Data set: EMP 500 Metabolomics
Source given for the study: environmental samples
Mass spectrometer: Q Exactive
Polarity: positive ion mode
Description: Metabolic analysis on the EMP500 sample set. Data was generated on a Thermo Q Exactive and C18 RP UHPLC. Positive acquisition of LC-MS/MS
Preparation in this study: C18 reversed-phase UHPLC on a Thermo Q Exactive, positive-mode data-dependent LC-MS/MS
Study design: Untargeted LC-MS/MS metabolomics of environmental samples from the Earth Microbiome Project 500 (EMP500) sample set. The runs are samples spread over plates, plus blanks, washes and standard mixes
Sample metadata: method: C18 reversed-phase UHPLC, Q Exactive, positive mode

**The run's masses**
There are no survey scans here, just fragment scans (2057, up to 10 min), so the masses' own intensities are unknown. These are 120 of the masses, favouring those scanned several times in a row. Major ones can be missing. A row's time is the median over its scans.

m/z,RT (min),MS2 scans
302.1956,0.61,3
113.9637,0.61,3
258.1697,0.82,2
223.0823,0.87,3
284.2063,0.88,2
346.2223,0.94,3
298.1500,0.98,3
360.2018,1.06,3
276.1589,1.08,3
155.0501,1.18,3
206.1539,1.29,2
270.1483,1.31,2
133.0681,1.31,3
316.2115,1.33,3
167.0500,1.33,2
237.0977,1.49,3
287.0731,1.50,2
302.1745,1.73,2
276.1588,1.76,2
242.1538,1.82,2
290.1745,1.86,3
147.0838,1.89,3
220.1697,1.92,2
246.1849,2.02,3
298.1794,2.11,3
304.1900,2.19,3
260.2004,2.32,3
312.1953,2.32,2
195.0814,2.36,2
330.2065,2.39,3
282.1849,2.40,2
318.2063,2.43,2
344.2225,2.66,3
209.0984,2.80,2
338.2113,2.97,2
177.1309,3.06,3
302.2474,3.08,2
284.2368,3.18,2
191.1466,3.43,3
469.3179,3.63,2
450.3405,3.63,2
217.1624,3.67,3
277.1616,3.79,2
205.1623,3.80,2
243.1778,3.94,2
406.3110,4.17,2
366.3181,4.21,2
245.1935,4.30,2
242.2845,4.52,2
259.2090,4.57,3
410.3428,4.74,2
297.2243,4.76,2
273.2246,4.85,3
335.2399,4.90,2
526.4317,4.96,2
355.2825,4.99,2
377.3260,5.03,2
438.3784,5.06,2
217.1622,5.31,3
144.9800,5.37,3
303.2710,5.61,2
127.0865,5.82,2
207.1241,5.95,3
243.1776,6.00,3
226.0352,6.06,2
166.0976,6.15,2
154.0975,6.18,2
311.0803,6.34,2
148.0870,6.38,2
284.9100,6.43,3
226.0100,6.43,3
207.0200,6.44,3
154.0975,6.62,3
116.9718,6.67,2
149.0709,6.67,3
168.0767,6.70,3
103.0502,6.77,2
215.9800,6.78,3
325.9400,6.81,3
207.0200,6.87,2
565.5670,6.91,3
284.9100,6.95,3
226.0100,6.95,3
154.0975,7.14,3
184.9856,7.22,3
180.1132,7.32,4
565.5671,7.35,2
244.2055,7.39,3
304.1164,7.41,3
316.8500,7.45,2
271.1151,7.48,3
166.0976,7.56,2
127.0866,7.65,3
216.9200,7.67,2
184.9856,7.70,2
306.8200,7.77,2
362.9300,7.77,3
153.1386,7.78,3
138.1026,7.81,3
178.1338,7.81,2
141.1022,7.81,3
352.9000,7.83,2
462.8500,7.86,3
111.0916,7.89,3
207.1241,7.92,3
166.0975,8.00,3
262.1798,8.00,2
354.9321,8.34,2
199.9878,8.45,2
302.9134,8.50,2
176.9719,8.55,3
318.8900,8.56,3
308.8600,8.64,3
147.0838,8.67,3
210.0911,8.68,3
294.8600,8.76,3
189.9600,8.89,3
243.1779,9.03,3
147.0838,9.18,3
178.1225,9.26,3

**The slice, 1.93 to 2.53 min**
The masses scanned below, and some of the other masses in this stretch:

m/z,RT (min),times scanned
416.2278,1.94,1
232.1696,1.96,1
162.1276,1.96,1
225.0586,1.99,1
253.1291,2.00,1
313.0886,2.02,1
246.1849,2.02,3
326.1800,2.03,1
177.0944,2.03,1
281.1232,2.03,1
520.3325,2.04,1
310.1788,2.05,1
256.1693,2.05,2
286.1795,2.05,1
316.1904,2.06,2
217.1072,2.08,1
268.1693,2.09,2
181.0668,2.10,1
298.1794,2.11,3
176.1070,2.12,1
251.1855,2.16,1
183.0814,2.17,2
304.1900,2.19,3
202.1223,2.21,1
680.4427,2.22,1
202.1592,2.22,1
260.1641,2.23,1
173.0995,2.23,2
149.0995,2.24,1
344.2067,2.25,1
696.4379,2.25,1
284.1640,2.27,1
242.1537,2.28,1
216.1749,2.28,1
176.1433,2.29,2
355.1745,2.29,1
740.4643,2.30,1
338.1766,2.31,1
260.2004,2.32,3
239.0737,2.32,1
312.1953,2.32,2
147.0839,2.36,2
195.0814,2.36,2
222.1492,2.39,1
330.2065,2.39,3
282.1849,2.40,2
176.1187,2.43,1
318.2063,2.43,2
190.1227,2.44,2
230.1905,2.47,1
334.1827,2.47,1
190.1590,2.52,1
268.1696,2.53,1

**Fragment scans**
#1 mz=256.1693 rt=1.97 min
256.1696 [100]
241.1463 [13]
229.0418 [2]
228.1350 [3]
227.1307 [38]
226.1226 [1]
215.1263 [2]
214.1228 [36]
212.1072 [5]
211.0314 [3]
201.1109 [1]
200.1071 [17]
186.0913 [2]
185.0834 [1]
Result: Composition C17H22NO+; not identified further.
Annotated peaks: 186.0913 C12H12NO+; 200.1071 C13H14NO+; 212.1072 C14H14NO+; 214.1228 C14H16NO+; 227.1307 C15H17NO+•; 241.1463 C16H19NO+•; 256.1696 precursor

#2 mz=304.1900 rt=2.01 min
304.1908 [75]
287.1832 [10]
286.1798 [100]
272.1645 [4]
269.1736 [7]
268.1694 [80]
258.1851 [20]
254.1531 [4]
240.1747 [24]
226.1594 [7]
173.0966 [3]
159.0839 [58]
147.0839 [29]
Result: Ion formula probably C18H26NO3+.
Annotated peaks: 226.1594 C16H20N+; 240.1747 C17H22N+; 258.1851 C17H24NO+; 268.1694 C18H22NO+; 272.1645 C17H22NO2+; 286.1798 C18H24NO2+; 304.1908 precursor

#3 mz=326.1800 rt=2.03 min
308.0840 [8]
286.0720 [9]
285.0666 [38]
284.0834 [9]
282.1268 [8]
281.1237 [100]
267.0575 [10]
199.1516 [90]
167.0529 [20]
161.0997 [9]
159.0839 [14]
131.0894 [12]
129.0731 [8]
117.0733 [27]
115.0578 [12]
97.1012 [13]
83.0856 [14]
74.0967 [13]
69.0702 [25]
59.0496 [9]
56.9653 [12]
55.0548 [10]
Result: Neutral losses: C2H7N to 281.1237. Low-mass fragments fit 97.1012 C7H13+, 83.0856 C6H11+, 74.0967 C4H12N+, 69.0702 C5H9+, 59.0496 C3H7O+, 55.0548 C4H7+.

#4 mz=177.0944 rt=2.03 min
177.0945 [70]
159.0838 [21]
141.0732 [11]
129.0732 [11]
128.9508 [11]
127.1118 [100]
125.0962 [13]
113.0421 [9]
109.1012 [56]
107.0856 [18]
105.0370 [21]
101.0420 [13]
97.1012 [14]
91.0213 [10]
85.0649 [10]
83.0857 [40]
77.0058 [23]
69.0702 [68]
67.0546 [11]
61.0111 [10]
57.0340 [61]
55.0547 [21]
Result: C8H17O2S+; most likely C8H16O2S as [M+H]+. No structure assigned.
Annotated peaks: 55.0547 C4H7+; 57.0340 C3H5O+; 61.0111 C2H5S+; 67.0546 C5H7+; 69.0702 C5H9+; 77.0058 C2H5OS+; 83.0857 C6H11+; 85.0649 C5H9O+; 91.0213 C3H7OS+; 97.1012 C7H13+; 101.0420 C5H9S+; 105.0370 C4H9OS+; 107.0856 C8H11+; 109.1012 C8H13+; 113.0421 C6H9S+; 125.0962 C8H13O+; 127.1118 C8H15O+; 129.0732 C7H13S+; 141.0732 C8H13S+; 159.0838 C8H15OS+; 177.0945 precursor

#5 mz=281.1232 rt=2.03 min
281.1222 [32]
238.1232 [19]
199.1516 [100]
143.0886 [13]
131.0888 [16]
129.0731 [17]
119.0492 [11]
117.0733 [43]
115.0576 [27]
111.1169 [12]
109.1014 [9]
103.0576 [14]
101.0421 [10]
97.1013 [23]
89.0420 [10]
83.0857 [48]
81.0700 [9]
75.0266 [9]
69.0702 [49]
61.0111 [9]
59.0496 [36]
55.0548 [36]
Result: Low-mass fragments fit 83.0857 C6H11+, 81.0700 C6H9+, 69.0702 C5H9+, 59.0496 C3H7O+, 55.0548 C4H7+.

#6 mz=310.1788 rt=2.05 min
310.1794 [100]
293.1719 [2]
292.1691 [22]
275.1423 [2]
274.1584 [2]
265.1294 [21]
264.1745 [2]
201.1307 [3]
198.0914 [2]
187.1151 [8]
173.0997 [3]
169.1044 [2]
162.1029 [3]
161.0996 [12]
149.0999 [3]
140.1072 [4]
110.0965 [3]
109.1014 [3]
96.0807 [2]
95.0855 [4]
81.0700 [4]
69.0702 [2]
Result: Neutral losses: H2O to 292.1691. Low-mass fragments fit 110.0965 C7H12N+, 109.1014 C8H13+, 96.0807 C6H10N+, 95.0855 C7H11+, 81.0700 C6H9+, 69.0702 C5H9+.

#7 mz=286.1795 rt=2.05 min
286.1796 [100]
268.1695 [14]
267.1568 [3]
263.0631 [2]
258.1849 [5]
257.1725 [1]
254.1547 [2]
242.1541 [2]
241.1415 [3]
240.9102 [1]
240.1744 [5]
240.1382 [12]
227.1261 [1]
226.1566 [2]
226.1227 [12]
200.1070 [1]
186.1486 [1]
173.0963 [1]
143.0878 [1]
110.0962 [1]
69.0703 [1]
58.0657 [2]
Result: Ion formula probably C18H24NO2+.
Annotated peaks: 58.0657 C3H8N+; 69.0703 C5H9+; 110.0962 C7H12N+; 173.0963 C12H13O+; 186.1486 C10H20NO2+; 200.1070 C13H14NO+; 226.1227 C15H16NO+; 240.1382 C16H18NO+; 240.1744 C17H22N+; 242.1541 C16H20NO+; 254.1547 C17H20NO+; 258.1849 C17H24NO+; 268.1695 C18H22NO+; 286.1796 precursor

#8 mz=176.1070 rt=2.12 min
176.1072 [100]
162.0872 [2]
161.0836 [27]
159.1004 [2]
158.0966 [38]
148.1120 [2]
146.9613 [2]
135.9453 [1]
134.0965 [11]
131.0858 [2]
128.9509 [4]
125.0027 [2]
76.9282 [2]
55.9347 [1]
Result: C11H14NO+; most likely C11H13NO as [M+H]+. No structure assigned.
Annotated peaks: 131.0858 C10H11+; 134.0965 C9H12N+; 148.1120 C10H14N+; 158.0966 C11H12N+; 161.0836 C10H11NO+•; 176.1072 precursor

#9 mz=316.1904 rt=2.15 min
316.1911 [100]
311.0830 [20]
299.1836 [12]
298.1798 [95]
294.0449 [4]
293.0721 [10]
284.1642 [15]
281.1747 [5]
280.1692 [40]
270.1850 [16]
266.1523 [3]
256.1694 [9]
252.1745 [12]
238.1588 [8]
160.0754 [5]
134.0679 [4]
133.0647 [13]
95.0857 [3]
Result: Composition C19H26NO3+; not identified further.
Annotated peaks: 133.0647 C9H9O+; 160.0754 C10H10NO+; 238.1588 C17H20N+; 252.1745 C18H22N+; 256.1694 C17H22NO+; 270.1850 C18H24NO+; 280.1692 C19H22NO+; 284.1642 C18H22NO2+; 298.1798 C19H24NO2+; 316.1911 precursor

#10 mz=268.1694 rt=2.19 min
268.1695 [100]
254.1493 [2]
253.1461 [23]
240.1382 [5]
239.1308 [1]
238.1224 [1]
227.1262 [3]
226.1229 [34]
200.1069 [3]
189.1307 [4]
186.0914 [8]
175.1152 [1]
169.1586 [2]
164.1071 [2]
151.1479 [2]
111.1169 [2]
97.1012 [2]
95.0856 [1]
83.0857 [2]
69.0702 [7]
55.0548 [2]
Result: Composition C18H22NO+; not identified further.
Annotated peaks: 55.0548 C4H7+; 69.0702 C5H9+; 83.0857 C6H11+; 97.1012 C7H13+; 111.1169 C8H15+; 164.1071 C10H14NO+; 186.0914 C12H12NO+; 200.1069 C13H14NO+; 226.1229 C15H16NO+; 238.1224 C16H16NO+; 240.1382 C16H18NO+; 253.1461 C17H19NO+•; 268.1695 precursor

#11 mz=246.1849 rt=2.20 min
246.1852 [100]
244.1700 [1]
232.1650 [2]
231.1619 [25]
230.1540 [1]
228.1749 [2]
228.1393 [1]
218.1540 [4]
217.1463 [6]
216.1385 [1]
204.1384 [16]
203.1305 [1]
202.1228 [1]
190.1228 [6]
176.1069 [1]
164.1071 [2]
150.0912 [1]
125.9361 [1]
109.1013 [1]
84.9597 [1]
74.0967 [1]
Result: Composition C16H24NO+; not identified further.
Annotated peaks: 74.0967 C4H12N+; 164.1071 C10H14NO+; 176.1069 C11H14NO+; 190.1228 C12H16NO+; 204.1384 C13H18NO+; 217.1463 C14H19NO+•; 218.1540 C14H20NO+; 228.1749 C16H22N+; 231.1619 C15H21NO+•; 246.1852 precursor

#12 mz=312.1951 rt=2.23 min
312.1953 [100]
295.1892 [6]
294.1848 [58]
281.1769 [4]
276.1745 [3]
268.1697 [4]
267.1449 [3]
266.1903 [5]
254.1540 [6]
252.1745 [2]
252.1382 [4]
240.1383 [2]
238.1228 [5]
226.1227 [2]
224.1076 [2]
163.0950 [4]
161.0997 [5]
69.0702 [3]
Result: Ion formula probably C20H26NO2+.
Annotated peaks: 69.0702 C5H9+; 226.1227 C15H16NO+; 238.1228 C16H16NO+; 240.1383 C16H18NO+; 252.1382 C17H18NO+; 252.1745 C18H22N+; 254.1540 C17H20NO+; 266.1903 C19H24N+; 268.1697 C18H22NO+; 276.1745 C20H22N+; 294.1848 C20H24NO+; 312.1953 precursor

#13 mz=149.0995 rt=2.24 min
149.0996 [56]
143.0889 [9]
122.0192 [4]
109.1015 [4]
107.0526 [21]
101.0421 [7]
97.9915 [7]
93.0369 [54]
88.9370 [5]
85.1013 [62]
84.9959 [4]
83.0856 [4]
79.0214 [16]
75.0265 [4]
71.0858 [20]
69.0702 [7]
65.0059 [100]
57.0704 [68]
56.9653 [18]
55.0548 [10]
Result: C7H17OS+; most likely C7H16OS as [M+H]+. No structure assigned.
Annotated peaks: 55.0548 C4H7+; 57.0704 C4H9+; 65.0059 CH5OS+; 69.0702 C5H9+; 71.0858 C5H11+; 75.0265 C3H7S+; 79.0214 C2H7OS+; 85.1013 C6H13+; 93.0369 C3H9OS+; 101.0421 C5H9S+; 107.0526 C4H11OS+; 149.0996 precursor

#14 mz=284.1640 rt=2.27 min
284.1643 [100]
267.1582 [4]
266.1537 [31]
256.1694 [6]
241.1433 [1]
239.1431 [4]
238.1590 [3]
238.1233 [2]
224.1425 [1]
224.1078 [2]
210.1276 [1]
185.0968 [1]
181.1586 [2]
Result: C18H22NO2+; most likely C18H21NO2 as [M+H]+. No structure assigned.
Structure candidates for C18H21NO2 [M+H]+, most likely first: 19% CC1=C(CCCC#N)C2=C(C)C3(CC3)C(C)(O)C(=O)C2=C1; 6% CCCC#CC1=CC2CC3(OC(=O)C=C13)C1CCCCN21; 5% CC12OC(=O)C=C1C(C#CC1CC1)=CCN1CCCCC12; 70% something else
Annotated peaks: 185.0968 C13H13O+; 224.1078 C15H14NO+; 224.1425 C16H18N+; 238.1233 C16H16NO+; 238.1590 C17H20N+; 239.1431 C17H19O+; 256.1694 C17H22NO+; 266.1537 C18H20NO+; 284.1643 precursor

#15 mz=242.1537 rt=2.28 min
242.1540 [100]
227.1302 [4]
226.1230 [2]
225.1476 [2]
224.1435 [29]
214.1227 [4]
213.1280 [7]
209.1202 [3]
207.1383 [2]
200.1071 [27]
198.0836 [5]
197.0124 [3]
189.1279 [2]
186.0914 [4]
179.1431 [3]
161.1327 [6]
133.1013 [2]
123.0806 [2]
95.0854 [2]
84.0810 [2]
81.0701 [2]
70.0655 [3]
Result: Composition C16H20NO+; not identified further.
Annotated peaks: 70.0655 C4H8N+; 81.0701 C6H9+; 84.0810 C5H10N+; 95.0854 C7H11+; 123.0806 C8H11O+; 133.1013 C10H13+; 161.1327 C12H17+; 186.0914 C12H12NO+; 189.1279 C13H17O+; 200.1071 C13H14NO+; 213.1280 C15H17O+; 214.1227 C14H16NO+; 224.1435 C16H18N+; 226.1230 C15H16NO+; 227.1302 C15H17NO+•; 242.1540 precursor

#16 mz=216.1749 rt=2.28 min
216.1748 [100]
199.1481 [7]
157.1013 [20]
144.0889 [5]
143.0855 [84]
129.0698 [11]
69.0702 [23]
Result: Composition C15H22N+; not identified further.
Annotated peaks: 69.0702 C5H9+; 129.0698 C10H9+; 143.0855 C11H11+; 157.1013 C12H13+; 199.1481 C15H19+; 216.1748 precursor

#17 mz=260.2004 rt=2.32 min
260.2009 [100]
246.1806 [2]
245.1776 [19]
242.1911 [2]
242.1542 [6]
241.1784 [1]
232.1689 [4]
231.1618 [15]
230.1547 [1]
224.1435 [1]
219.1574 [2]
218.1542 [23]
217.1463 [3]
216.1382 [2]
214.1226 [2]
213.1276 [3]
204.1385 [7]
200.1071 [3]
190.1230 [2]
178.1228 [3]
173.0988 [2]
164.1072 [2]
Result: C17H26NO+; most likely C17H25NO as [M+H]+. No structure assigned.
Annotated peaks: 164.1072 C10H14NO+; 178.1228 C11H16NO+; 190.1230 C12H16NO+; 204.1385 C13H18NO+; 216.1382 C14H18NO+; 217.1463 C14H19NO+•; 218.1542 C14H20NO+; 230.1547 C15H20NO+; 231.1618 C15H21NO+•; 232.1689 C15H22NO+; 242.1911 C17H24N+; 245.1776 C16H23NO+•; 260.2009 precursor

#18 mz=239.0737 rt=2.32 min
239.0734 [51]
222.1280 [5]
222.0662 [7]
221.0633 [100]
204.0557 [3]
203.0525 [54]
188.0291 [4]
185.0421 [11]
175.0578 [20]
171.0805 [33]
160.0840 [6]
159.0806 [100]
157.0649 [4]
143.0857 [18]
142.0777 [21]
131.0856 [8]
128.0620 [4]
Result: C12H15O3S+; most likely C12H14O3S as [M+H]+. No structure assigned.
Annotated peaks: 131.0856 C10H11+; 142.0777 C11H10+•; 143.0857 C11H11+; 157.0649 C11H9O+; 159.0806 C11H11O+; 171.0805 C12H11O+; 175.0578 C11H11S+; 185.0421 C12H9S+; 203.0525 C12H11OS+; 221.0633 C12H13O2S+; 239.0734 precursor

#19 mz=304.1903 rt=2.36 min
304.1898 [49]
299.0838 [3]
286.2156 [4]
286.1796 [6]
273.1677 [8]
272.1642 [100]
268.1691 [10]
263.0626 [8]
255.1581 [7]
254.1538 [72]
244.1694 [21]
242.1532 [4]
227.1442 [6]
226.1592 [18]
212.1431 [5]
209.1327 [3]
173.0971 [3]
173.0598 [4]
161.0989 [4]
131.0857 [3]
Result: Ion formula probably C18H26NO3+.
Annotated peaks: 212.1431 C15H18N+; 226.1592 C16H20N+; 227.1442 C16H19O+; 242.1532 C16H20NO+; 244.1694 C16H22NO+; 254.1538 C17H20NO+; 268.1691 C18H22NO+; 272.1642 C17H22NO2+; 286.1796 C18H24NO2+; 304.1898 precursor

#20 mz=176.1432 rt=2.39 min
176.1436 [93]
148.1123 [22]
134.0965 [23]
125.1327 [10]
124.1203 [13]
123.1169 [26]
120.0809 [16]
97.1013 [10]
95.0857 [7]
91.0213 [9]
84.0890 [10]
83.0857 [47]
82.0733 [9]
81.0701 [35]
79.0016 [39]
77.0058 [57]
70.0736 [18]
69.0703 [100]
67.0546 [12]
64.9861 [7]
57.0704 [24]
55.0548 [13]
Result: Ion formula probably C12H18N+.
Annotated peaks: 55.0548 C4H7+; 57.0704 C4H9+; 67.0546 C5H7+; 69.0703 C5H9+; 81.0701 C6H9+; 83.0857 C6H11+; 95.0857 C7H11+; 97.1013 C7H13+; 120.0809 C8H10N+; 123.1169 C9H15+; 134.0965 C9H12N+; 148.1123 C10H14N+; 176.1436 precursor

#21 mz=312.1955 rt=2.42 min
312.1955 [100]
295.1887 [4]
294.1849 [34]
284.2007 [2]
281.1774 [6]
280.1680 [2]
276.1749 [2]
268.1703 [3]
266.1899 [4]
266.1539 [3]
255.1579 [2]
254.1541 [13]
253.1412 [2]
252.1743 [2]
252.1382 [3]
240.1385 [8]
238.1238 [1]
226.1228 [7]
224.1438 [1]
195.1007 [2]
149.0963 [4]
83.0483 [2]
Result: Ion formula probably C20H26NO2+.
Annotated peaks: 83.0483 C5H7O+; 149.0963 C10H13O+; 224.1438 C16H18N+; 226.1228 C15H16NO+; 238.1238 C16H16NO+; 240.1385 C16H18NO+; 252.1382 C17H18NO+; 252.1743 C18H22N+; 254.1541 C17H20NO+; 266.1539 C18H20NO+; 266.1899 C19H24N+; 268.1703 C18H22NO+; 276.1749 C20H22N+; 281.1774 C19H23NO+•; 284.2007 C19H26NO+; 294.1849 C20H24NO+; 312.1955 precursor

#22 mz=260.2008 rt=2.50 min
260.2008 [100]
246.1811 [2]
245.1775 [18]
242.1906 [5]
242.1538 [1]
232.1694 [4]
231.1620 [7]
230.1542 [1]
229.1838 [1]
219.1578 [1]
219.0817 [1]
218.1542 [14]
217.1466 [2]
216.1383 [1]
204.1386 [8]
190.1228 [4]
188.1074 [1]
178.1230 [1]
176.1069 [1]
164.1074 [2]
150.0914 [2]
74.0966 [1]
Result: Composition C17H26NO+; not identified further.
Annotated peaks: 74.0966 C4H12N+; 150.0914 C9H12NO+; 164.1074 C10H14NO+; 176.1069 C11H14NO+; 178.1230 C11H16NO+; 188.1074 C12H14NO+; 190.1228 C12H16NO+; 204.1386 C13H18NO+; 216.1383 C14H18NO+; 217.1466 C14H19NO+•; 218.1542 C14H20NO+; 230.1542 C15H20NO+; 231.1620 C15H21NO+•; 232.1694 C15H22NO+; 242.1906 C17H24N+; 245.1775 C16H23NO+•; 260.2008 precursor

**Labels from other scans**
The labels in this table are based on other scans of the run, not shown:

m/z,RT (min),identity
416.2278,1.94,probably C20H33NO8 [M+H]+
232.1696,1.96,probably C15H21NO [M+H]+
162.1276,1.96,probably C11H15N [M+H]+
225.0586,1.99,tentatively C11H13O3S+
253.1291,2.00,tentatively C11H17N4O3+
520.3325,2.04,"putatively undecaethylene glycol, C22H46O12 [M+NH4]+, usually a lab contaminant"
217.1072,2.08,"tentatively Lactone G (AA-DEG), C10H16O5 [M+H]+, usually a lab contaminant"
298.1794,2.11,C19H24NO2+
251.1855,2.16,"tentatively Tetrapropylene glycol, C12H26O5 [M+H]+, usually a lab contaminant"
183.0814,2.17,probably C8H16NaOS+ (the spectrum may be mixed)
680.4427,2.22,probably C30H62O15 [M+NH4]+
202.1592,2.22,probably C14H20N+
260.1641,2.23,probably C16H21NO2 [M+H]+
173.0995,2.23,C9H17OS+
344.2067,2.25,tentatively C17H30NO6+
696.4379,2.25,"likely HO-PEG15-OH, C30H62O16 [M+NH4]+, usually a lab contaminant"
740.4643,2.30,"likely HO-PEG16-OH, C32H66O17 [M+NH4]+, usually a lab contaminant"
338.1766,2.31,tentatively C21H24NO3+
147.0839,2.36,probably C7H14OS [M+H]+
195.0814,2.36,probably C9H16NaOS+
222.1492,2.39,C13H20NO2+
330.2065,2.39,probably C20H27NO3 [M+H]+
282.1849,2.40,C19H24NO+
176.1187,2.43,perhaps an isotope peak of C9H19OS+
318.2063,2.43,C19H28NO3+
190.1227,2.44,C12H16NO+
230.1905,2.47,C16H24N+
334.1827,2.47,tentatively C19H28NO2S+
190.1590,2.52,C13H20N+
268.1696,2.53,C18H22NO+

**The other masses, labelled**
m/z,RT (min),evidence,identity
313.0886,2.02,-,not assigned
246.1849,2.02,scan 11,C16H24NO+
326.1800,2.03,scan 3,not assigned
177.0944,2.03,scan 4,probably C8H16O2S [M+H]+
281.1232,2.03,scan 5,not assigned
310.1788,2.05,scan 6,not assigned
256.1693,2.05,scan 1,C17H22NO+
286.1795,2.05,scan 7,tentatively C18H24NO2+
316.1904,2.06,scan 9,C19H26NO3+
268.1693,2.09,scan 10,C18H22NO+
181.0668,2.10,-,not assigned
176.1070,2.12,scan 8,probably C11H13NO [M+H]+
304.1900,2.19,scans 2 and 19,tentatively C18H26NO3+
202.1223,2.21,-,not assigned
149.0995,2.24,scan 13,probably C7H16OS [M+H]+
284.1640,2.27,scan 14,probably C18H21NO2 [M+H]+
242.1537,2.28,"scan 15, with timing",probably [M+H-H2O]+ of the molecule that gives 260.1641 (C16H21NO2)
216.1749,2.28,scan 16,C15H22N+
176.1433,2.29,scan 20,tentatively C12H18N+
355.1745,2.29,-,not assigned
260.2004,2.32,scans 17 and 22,probably C17H25NO [M+H]+
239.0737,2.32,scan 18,probably C12H14O3S [M+H]+
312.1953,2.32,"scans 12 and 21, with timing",probably [M+H-H2O]+ of the molecule that gives 330.2065 (C20H27NO3)

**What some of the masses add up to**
- At 2.23 min, 2 masses probably come from one molecule, C16H21NO2: 260.1641 [M+H]+ and 242.1537 [M+H-H2O]+.
- At 2.39 min, 2 masses probably come from one molecule, C20H27NO3: 330.2065 [M+H]+ and 312.1953 [M+H-H2O]+.